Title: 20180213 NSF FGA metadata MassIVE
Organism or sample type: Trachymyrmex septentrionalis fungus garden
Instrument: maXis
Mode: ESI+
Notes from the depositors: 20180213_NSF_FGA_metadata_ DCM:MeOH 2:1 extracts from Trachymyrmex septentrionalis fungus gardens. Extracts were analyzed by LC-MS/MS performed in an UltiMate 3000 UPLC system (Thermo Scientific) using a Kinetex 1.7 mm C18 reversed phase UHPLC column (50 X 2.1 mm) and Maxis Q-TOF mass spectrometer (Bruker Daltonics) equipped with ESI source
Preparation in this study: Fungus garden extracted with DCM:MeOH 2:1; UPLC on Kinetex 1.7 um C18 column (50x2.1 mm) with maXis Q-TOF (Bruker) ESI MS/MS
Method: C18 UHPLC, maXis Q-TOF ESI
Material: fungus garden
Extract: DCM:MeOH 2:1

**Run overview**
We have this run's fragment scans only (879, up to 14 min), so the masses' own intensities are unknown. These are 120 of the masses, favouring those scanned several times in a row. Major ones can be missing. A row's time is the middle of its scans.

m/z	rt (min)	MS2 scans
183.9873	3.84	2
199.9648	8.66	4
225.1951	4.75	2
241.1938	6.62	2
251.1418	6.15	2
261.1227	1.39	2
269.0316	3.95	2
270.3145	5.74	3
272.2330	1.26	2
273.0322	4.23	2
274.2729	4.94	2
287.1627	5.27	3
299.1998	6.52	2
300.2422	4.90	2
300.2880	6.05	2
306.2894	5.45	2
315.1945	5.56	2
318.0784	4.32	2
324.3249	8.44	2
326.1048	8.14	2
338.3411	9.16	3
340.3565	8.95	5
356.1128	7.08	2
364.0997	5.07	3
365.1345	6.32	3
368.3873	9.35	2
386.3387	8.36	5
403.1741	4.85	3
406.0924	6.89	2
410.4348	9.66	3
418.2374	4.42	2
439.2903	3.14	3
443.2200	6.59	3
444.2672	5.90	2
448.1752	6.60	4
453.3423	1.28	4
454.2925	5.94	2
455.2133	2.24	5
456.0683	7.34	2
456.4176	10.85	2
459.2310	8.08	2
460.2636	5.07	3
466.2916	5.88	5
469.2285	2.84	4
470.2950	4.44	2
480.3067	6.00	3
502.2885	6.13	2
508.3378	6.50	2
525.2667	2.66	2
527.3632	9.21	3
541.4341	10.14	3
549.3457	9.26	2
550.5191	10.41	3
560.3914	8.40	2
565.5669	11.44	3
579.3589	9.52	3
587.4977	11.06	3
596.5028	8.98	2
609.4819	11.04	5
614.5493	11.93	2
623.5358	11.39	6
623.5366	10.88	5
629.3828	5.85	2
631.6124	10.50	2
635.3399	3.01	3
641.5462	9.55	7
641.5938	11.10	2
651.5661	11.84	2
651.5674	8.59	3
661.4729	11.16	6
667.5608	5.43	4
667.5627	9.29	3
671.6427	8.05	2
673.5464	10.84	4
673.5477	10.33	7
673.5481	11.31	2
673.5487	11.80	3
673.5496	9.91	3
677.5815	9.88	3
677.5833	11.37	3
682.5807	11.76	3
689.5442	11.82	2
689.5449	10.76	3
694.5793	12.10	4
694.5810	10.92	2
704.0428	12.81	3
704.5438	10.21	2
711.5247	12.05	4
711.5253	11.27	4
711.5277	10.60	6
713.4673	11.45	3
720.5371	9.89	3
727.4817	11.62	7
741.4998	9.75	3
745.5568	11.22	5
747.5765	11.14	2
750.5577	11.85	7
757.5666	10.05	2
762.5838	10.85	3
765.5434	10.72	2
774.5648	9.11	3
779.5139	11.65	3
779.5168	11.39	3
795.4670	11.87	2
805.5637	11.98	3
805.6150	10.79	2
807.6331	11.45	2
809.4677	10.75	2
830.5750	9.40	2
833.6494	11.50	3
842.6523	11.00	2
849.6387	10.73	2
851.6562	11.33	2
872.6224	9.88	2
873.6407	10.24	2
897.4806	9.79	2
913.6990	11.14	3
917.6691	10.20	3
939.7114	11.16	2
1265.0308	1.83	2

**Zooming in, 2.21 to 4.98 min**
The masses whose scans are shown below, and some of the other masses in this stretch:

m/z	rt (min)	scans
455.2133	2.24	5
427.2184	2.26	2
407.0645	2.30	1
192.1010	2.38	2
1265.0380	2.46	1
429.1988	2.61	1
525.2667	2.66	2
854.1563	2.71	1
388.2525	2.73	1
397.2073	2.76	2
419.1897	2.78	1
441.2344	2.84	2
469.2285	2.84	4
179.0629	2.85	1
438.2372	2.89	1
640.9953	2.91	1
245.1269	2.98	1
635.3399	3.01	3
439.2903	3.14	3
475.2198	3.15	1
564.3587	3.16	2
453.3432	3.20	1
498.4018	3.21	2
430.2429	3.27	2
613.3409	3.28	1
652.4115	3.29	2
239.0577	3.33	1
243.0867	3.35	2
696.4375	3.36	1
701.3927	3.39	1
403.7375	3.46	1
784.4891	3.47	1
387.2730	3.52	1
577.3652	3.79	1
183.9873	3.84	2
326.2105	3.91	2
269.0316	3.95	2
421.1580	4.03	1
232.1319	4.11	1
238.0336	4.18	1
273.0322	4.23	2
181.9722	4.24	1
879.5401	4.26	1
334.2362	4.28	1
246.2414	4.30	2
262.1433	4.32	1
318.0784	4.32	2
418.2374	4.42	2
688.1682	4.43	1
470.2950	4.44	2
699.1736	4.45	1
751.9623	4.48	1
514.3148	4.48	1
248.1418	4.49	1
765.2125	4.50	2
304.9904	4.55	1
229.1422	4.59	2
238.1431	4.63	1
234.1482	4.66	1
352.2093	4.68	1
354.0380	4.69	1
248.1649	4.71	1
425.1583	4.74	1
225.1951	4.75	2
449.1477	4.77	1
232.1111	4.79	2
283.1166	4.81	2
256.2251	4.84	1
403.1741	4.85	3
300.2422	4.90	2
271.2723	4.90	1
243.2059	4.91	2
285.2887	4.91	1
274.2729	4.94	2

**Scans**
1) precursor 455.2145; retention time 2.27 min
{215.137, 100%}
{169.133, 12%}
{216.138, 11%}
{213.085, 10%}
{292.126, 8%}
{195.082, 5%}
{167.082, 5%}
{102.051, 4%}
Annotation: Likely formula C20H30N4O8 ([M+H]+, ion C20H31N4O8+). Confidence 0.95. Class: Polypeptides.
Possible structures for C20H30N4O8 [M+H]+ (probability):
- CC(C)C(NC(=O)C1CCCN1C(=O)C(CCC(=O)O)NC(=O)C1CCC(=O)N1)C(=O)O (in silico), p=0.22
- something else, p=0.78
Assigned peaks:
- 167.082 = C8H11N2O2+
- 169.133 = C9H17N2O+
- 213.085 = C9H13N2O4+
- 215.137 = C10H19N2O3+

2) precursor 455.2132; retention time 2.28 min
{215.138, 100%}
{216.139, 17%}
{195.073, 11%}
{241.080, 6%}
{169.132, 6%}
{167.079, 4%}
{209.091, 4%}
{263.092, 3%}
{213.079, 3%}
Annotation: Likely formula C20H30N4O8 ([M+H]+, ion C20H31N4O8+). Confidence 0.93. Class: Polypeptides.
Possible structures for C20H30N4O8 [M+H]+ (probability):
- CC(C)C(NC(=O)C1CCCN1C(=O)C(CCC(=O)O)NC(=O)C1CCC(=O)N1)C(=O)O (in silico), p=0.22
- something else, p=0.78
Assigned peaks:
- 169.132 = C9H17N2O+
- 195.073 = C4H11N4O5+
- 215.138 = C10H19N2O3+
- 241.080 = C10H13N2O5+

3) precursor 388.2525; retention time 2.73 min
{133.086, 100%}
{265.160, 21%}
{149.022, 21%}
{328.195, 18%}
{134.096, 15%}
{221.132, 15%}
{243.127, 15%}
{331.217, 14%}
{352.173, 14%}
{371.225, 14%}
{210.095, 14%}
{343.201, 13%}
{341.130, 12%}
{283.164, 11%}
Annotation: Likely Octaethylene glycol, OCCOCCOCCOCCOCCOCCOCCOCCO (C16H34O9, [M+NH4]+). Confidence 0.83.
Possible structures for C16H34O9 [M+NH4]+ (probability):
- Octaethylene glycol, OCCOCCOCCOCCOCCOCCOCCOCCO, p=0.83
- something else, p=0.17
Assigned peaks:
- 133.086 = C6H13O3+ (piece *CCOCCOCCO)
- 149.022 = C8H5O3+
- 210.095 = C7H16NO6+
- 328.195 = C13H30NO8+ (loss of C3H8O)
- 371.225 = C16H35O9+ (loss of NH3)

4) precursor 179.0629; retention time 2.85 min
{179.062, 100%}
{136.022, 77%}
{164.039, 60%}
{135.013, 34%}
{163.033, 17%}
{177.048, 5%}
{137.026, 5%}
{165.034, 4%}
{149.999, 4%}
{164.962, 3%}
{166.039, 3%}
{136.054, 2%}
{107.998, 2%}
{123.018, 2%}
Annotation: Tentatively N,N-dimethyl-1,3-benzothiazol-2-amine, CN(C)c1nc2ccccc2s1 (C9H10N2S, [M+H]+). Confidence 0.67.
Possible structures for C9H10N2S [M+H]+ (probability):
- N,N-dimethyl-1,3-benzothiazol-2-amine, CN(C)c1nc2ccccc2s1, p=0.67
- something else, p=0.33
Assigned peaks:
- 136.022 = C7H6NS+ (loss of C2H5N)
- 163.033 = C8H7N2S+ (loss of CH4)
- 179.062 = C9H11N2S+ (precursor)

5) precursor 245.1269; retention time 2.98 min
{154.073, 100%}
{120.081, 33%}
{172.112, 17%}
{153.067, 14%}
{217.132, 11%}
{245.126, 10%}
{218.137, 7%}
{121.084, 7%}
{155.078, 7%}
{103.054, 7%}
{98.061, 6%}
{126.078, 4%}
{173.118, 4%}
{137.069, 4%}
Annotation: The ion is C14H17N2O2+. Confidence 1.00. Class: Carboxylic acids and derivatives.
Assigned peaks:
- 98.061 = C5H8NO+
- 103.054 = C8H7+
- 120.081 = C8H10N+
- 153.067 = C7H9N2O2+ (loss of C7H8)
- 172.112 = C12H14N+ (loss of C2H3NO2)
- 217.132 = C13H17N2O+ (loss of CO)
- 245.126 = C14H17N2O2+ (precursor)

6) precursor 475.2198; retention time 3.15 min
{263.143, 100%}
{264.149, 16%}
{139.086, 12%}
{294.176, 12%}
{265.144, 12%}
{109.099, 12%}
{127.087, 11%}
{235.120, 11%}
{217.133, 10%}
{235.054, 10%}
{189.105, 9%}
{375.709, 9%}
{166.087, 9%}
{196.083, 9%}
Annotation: Ranked ion formulas (unconfirmed): C21H36N2O8P+ 0.10.

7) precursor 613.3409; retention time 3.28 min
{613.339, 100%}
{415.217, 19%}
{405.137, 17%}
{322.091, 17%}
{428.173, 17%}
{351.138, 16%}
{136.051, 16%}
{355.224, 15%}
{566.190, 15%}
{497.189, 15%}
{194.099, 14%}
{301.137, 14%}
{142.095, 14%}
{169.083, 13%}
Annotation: Ion formula probably C26H54NaO14+. This ion alone may not settle the call.

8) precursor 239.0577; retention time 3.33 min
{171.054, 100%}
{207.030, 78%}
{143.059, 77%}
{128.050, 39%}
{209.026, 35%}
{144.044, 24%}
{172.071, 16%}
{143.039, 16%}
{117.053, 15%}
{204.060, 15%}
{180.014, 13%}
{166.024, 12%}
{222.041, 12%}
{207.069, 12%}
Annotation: Likely formula C11H11ClN2O2 ([M+H]+, ion C11H12ClN2O2+). Confidence 0.81.
Assigned peaks:
- 128.050 = C9H6N+
- 143.059 = C9H7N2+ (loss of C2H5ClO2)
- 144.044 = C9H6NO+ (loss of C2H6ClNO)
- 171.054 = C10H7N2O+
- 207.030 = C10H8ClN2O+ (loss of CH4O)

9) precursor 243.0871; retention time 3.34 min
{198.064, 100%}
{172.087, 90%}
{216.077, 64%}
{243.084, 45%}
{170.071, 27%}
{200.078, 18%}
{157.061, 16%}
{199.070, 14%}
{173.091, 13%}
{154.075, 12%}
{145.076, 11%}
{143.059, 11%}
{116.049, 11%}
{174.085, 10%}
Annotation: Level 3: C12H10N4O2 | [M+H]+ | lumichrome or isomer | Cc1cc2nc3[nH]c(=O)[nH]c(=O)c3nc2cc1C. (Organoheterocyclic compounds / Pteridines and derivatives).
Assigned peaks:
- 145.076 = C9H9N2+ (loss of C3H2N2O2)
- 170.071 = C10H8N3+ (loss of C2H3NO2)
- 172.087 = C10H10N3+ (loss of C2HNO2)
- 198.064 = C11H8N3O+ (loss of CH3NO)
- 216.077 = C11H10N3O2+ (loss of HCN)
- 243.084 = C12H11N4O2+ (precursor)

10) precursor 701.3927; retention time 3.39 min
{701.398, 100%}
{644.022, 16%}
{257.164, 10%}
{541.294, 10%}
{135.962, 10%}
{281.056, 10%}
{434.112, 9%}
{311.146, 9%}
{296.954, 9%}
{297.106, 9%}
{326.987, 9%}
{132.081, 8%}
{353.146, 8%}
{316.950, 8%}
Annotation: Ion formula probably C30H62NaO16+. This ion alone may not settle the call.

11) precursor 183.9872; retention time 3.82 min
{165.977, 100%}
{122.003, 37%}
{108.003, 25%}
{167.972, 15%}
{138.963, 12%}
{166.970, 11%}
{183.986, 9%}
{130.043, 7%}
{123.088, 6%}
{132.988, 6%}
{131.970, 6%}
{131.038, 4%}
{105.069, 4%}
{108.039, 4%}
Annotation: Ion formula probably C7H6NOS2+. This spectrum alone may not be enough to confirm it. Confidence 0.69.
Possible structures for C7H5NOS2 [M+H]+ (probability):
- 2-hydroxysulfanyl-1,3-benzothiazole, OSc1nc2ccccc2s1, p=0.37
- something else, p=0.63
Assigned peaks:
- 165.977 = C7H4NS2+ (loss of H2O)

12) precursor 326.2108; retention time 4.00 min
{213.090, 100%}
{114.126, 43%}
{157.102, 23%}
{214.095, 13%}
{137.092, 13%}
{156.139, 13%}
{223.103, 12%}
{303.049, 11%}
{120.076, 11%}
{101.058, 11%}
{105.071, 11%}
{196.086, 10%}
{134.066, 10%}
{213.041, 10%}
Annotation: Ion formula probably C21H28NO2+.

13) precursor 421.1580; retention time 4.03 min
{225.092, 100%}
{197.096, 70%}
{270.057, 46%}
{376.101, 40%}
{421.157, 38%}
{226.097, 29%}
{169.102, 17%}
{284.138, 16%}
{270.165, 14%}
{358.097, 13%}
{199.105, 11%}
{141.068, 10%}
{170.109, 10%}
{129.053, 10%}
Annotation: Neutral losses: C2H7N to 376.101. Small ions: 169.102 C13H13+.

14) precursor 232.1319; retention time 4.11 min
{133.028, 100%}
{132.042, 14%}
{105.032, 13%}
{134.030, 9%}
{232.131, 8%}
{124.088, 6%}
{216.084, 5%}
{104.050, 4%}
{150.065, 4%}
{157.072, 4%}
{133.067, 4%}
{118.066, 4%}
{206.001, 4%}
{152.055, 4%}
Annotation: Ion formula probably C14H18NO2+. Confidence 0.64.
Assigned peaks:
- 104.050 = C7H6N+
- 105.032 = C7H5O+
- 133.028 = C8H5O2+ (loss of C6H13N)
- 232.131 = C14H18NO2+ (precursor)

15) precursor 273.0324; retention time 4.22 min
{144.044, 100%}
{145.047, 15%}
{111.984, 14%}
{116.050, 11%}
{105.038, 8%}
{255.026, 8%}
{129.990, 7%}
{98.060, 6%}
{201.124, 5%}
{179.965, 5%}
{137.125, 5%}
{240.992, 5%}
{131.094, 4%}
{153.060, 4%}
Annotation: Small ions: 116.050 C8H6N+. Ranked ion formulas (unconfirmed): C13H9N2O3S+ 0.43.

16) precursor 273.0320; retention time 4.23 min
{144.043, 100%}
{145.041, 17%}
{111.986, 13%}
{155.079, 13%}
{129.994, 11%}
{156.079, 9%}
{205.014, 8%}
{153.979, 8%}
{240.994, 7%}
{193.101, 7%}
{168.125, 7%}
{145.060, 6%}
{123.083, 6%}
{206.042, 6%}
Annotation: Ion formula probably C13H9N2O3S+. Confidence 0.58. Class: Indoles and derivatives.
Possible structures for C13H8N2O3S [M+H]+ (probability):
- Indolokine A5, O=C(O)c1csc(C(=O)c2c[nH]c3ccccc23)n1, p=0.38
- 1H-indole-3-carbonyl 1,3-thiazole-4-carboxylate, O=C(OC(=O)c1c[nH]c2ccccc12)c1cscn1, p=0.15
- something else, p=0.47
Assigned peaks:
- 144.043 = C9H6NO+
- 145.041 = C8H5N2O+

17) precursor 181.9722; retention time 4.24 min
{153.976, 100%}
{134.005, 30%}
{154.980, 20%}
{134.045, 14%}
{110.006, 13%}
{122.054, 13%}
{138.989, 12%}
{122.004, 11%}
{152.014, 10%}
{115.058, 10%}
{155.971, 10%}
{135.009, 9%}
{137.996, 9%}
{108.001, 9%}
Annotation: The ion is C7H4NOS2+. May be an in-source fragment.

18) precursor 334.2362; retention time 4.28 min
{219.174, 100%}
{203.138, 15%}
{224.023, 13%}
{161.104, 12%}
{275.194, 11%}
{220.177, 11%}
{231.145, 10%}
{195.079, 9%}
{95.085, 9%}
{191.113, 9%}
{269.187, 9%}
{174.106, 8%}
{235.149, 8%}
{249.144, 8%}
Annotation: Likely formula C20H31NO3 ([M+H]+, ion C20H32NO3+). Confidence 0.81.
Assigned peaks:
- 95.085 = C7H11+
- 219.174 = C15H23O+
- 235.149 = C18H19+

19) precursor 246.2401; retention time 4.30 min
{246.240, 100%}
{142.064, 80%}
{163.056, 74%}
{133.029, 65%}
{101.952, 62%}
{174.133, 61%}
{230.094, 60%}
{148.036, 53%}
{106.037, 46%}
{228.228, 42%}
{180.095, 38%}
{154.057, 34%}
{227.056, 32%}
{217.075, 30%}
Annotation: Neutral losses: H2O to 228.228.

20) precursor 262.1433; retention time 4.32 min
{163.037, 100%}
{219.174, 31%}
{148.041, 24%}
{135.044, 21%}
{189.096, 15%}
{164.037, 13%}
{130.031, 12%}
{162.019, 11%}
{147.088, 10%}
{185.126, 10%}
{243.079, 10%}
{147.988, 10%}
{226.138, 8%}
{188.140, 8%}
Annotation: Likely formula C15H19NO3 ([M+H]+, ion C15H20NO3+). Much of the strong signal is not assigned to this ion.

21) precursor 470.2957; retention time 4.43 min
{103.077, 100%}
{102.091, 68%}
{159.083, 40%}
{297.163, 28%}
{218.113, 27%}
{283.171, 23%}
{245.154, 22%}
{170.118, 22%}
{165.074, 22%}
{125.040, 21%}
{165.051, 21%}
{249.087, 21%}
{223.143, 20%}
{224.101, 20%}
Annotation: Not annotated.

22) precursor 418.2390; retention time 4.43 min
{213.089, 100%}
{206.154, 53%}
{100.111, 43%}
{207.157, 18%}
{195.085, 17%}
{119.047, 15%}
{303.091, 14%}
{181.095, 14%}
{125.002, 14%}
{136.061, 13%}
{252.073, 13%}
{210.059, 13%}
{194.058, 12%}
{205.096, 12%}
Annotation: Small ions: 100.111 C6H14N+.

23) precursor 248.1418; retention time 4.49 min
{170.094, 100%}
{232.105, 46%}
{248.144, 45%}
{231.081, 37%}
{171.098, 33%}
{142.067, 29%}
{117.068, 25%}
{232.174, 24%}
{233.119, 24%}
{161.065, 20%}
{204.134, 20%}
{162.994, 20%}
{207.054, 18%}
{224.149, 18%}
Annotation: Neutral losses: C6H6 to 170.094.

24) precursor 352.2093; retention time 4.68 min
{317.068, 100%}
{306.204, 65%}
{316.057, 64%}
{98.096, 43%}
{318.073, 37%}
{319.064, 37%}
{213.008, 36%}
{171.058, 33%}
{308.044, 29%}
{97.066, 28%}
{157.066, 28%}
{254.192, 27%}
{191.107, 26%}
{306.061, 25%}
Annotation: Neutral losses: CH2O2 to 306.204. Small ions: 98.096 C6H12N+, 97.066 C6H9O+.

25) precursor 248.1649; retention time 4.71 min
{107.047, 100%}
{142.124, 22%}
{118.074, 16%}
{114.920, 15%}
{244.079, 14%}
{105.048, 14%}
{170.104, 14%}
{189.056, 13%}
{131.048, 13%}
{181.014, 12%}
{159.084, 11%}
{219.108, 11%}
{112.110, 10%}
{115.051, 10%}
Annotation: Ion formula probably C15H22NO2+. Much of the strong signal is not assigned to this ion.

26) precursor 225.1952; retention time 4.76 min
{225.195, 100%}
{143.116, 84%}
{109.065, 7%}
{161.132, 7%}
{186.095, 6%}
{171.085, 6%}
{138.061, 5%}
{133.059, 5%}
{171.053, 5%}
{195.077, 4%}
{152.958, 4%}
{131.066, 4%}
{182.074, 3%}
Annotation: Likely Dicyclohexylurea, O=C(NC1CCCCC1)NC1CCCCC1 (C13H24N2O, [M+H]+). Confidence 0.78. Class: Organic carbonic acids and derivatives. This scan alone may not settle the call.
Possible structures for C13H24N2O [M+H]+ (probability):
- Dicyclohexylurea, O=C(NC1CCCCC1)NC1CCCCC1, p=0.78
- something else, p=0.22
Assigned peaks:
- 109.065 = C7H9O+
- 143.116 = C7H15N2O+ (piece *NC(=O)NC1CCCCC1)
- 161.132 = C12H17+
- 225.195 = C13H25N2O+ (precursor)

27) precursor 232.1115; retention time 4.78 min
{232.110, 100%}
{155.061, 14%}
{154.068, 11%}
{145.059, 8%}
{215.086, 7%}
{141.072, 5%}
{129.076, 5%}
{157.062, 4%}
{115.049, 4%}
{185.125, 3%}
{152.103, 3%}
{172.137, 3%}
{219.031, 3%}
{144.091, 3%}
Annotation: Neutral losses: NH3 to 215.086. Small ions: 115.049 C4H7N2O2+.

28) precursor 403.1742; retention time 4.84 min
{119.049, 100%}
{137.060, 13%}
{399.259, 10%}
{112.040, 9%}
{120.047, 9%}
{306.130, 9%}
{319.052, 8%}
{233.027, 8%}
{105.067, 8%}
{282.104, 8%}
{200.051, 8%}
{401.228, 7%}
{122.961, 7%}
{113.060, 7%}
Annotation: The ion is C22H27O7+. Confidence 0.91.
Assigned peaks:
- 113.060 = C6H9O2+
- 119.049 = C8H7O+
- 137.060 = C8H9O2+

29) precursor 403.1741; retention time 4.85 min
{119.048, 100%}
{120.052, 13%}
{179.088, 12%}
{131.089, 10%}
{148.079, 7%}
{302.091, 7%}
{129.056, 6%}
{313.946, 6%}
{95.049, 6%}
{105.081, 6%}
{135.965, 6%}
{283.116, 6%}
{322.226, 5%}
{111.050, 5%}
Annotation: Ion formula probably C22H27O7+. Confidence 0.84.
Assigned peaks:
- 95.049 = C6H7O+
- 119.048 = C8H7O+
- 283.116 = C14H19O6+

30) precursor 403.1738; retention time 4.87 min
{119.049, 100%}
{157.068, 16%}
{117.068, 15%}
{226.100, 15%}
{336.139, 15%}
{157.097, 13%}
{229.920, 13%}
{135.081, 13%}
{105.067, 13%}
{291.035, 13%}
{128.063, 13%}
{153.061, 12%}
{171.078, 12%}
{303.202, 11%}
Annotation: Ion formula probably C22H27O7+. Confidence 0.87.
Assigned peaks:
- 117.068 = C9H9+
- 119.049 = C8H7O+
- 135.081 = C9H11O+

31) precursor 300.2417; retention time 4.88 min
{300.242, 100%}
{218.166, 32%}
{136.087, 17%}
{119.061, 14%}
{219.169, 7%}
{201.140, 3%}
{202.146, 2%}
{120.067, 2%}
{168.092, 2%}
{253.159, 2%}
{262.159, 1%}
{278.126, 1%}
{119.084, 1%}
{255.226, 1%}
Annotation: Likely formula C19H29N3 ([M+H]+, ion C19H30N3+). Confidence 0.73.
Possible structures for C19H29N3 [M+H]+ (probability):
- 1,2-dicyclohexyl-3-phenylguanidine, c1ccc(NC(=NC2CCCCC2)NC2CCCCC2)cc1, p=0.38
- something else, p=0.62
Assigned peaks:
- 119.061 = C7H7N2+
- 136.087 = C7H10N3+
- 218.166 = C13H20N3+ (loss of C6H10)
- 300.242 = C19H30N3+ (precursor)

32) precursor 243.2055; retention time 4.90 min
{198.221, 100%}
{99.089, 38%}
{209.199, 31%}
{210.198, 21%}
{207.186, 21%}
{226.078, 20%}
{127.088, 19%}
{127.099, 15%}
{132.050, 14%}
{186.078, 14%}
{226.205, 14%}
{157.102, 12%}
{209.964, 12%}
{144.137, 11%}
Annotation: Unassigned.

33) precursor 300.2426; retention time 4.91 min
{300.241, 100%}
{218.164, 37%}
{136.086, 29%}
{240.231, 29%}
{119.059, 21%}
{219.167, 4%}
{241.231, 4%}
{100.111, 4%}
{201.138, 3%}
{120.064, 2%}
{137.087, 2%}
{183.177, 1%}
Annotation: Likely 1,2-dicyclohexyl-3-phenylguanidine, c1ccc(NC(=NC2CCCCC2)NC2CCCCC2)cc1 (C19H29N3, [M+H]+). Confidence 0.70.
Possible structures for C19H29N3 [M+H]+ (probability):
- 1,2-dicyclohexyl-3-phenylguanidine, c1ccc(NC(=NC2CCCCC2)NC2CCCCC2)cc1, p=0.70
- something else, p=0.30
Assigned peaks:
- 100.111 = C6H14N+
- 119.059 = C7H7N2+
- 136.086 = C7H10N3+
- 201.138 = C13H17N2+ (loss of C6H13N)
- 218.164 = C13H20N3+ (loss of C6H10)
- 300.241 = C19H30N3+ (precursor)

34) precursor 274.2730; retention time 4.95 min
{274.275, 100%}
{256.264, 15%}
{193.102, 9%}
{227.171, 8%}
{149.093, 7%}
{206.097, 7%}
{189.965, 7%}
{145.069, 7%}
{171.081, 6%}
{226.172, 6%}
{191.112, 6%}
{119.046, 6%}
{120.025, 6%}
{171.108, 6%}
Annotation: Ion formula probably C16H36NO2+.

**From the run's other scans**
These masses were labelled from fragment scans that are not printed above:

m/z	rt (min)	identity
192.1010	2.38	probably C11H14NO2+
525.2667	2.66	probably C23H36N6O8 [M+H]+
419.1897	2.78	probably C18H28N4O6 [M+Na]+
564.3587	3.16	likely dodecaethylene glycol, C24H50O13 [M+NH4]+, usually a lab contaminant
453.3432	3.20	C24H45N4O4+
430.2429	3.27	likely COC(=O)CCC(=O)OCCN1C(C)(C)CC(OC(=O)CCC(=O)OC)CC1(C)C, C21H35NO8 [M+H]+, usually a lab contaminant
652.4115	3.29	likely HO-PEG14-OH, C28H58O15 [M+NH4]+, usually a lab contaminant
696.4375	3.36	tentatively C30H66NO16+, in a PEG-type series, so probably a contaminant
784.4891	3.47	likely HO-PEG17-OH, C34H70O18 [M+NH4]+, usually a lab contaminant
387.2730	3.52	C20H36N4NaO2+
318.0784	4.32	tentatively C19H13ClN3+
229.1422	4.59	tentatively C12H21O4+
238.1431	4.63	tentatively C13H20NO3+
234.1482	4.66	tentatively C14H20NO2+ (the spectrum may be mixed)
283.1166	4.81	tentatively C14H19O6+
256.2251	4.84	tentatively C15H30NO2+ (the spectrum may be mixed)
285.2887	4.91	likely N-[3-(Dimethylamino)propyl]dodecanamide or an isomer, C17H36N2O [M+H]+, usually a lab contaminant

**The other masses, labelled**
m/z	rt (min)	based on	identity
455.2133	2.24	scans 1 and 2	probably C20H30N4O8 [M+H]+
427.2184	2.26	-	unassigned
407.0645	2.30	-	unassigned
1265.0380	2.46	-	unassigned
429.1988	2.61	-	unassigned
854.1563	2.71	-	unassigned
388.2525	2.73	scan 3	likely Octaethylene glycol, C16H34O9 [M+NH4]+, usually a lab contaminant
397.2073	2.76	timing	probably [M+H]+ of the molecule that gives 419.1897 (C18H28N4O6)
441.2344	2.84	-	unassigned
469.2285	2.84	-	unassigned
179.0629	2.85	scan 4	tentatively N,N-dimethyl-1,3-benzothiazol-2-amine, C9H10N2S [M+H]+, usually a lab contaminant
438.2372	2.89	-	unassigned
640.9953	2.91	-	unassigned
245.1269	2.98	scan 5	C14H17N2O2+
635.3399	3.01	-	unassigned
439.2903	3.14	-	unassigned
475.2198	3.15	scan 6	unassigned
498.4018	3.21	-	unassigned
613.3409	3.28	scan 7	tentatively C26H54NaO14+
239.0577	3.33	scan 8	probably C11H11ClN2O2 [M+H]+
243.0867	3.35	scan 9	tentatively lumichrome or an isomer, C12H10N4O2 [M+H]+
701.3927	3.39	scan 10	tentatively C30H62NaO16+
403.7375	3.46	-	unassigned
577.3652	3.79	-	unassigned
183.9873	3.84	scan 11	tentatively C7H6NOS2+
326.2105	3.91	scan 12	tentatively C21H28NO2+
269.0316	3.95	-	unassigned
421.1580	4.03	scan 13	unassigned
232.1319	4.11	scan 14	tentatively C14H18NO2+
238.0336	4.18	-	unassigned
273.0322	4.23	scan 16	tentatively C13H9N2O3S+
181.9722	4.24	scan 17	probably C7H4NOS2+
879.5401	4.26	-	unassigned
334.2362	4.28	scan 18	probably C20H31NO3 [M+H]+
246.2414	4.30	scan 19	unassigned
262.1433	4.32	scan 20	probably C15H19NO3 [M+H]+ (the spectrum may be mixed)
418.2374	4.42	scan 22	unassigned
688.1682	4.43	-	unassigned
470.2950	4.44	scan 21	unassigned
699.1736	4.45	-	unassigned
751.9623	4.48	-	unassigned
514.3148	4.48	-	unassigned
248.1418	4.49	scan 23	unassigned
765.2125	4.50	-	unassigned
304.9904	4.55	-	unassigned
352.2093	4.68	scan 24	unassigned
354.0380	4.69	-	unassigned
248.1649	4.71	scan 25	tentatively C15H22NO2+ (the spectrum may be mixed)
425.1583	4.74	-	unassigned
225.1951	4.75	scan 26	likely Dicyclohexylurea, C13H24N2O [M+H]+, usually a lab contaminant
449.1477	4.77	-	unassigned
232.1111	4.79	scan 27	unassigned
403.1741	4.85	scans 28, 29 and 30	C22H27O7+
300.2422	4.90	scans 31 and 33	likely 1,2-dicyclohexyl-3-phenylguanidine, C19H29N3 [M+H]+
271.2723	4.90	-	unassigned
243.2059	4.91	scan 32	unassigned
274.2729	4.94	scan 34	tentatively C16H36NO2+

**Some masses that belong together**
- At 2.78 min, 2 masses probably come from one molecule, C18H28N4O6: 419.1897 [M+Na]+ and 397.2073 [M+H]+.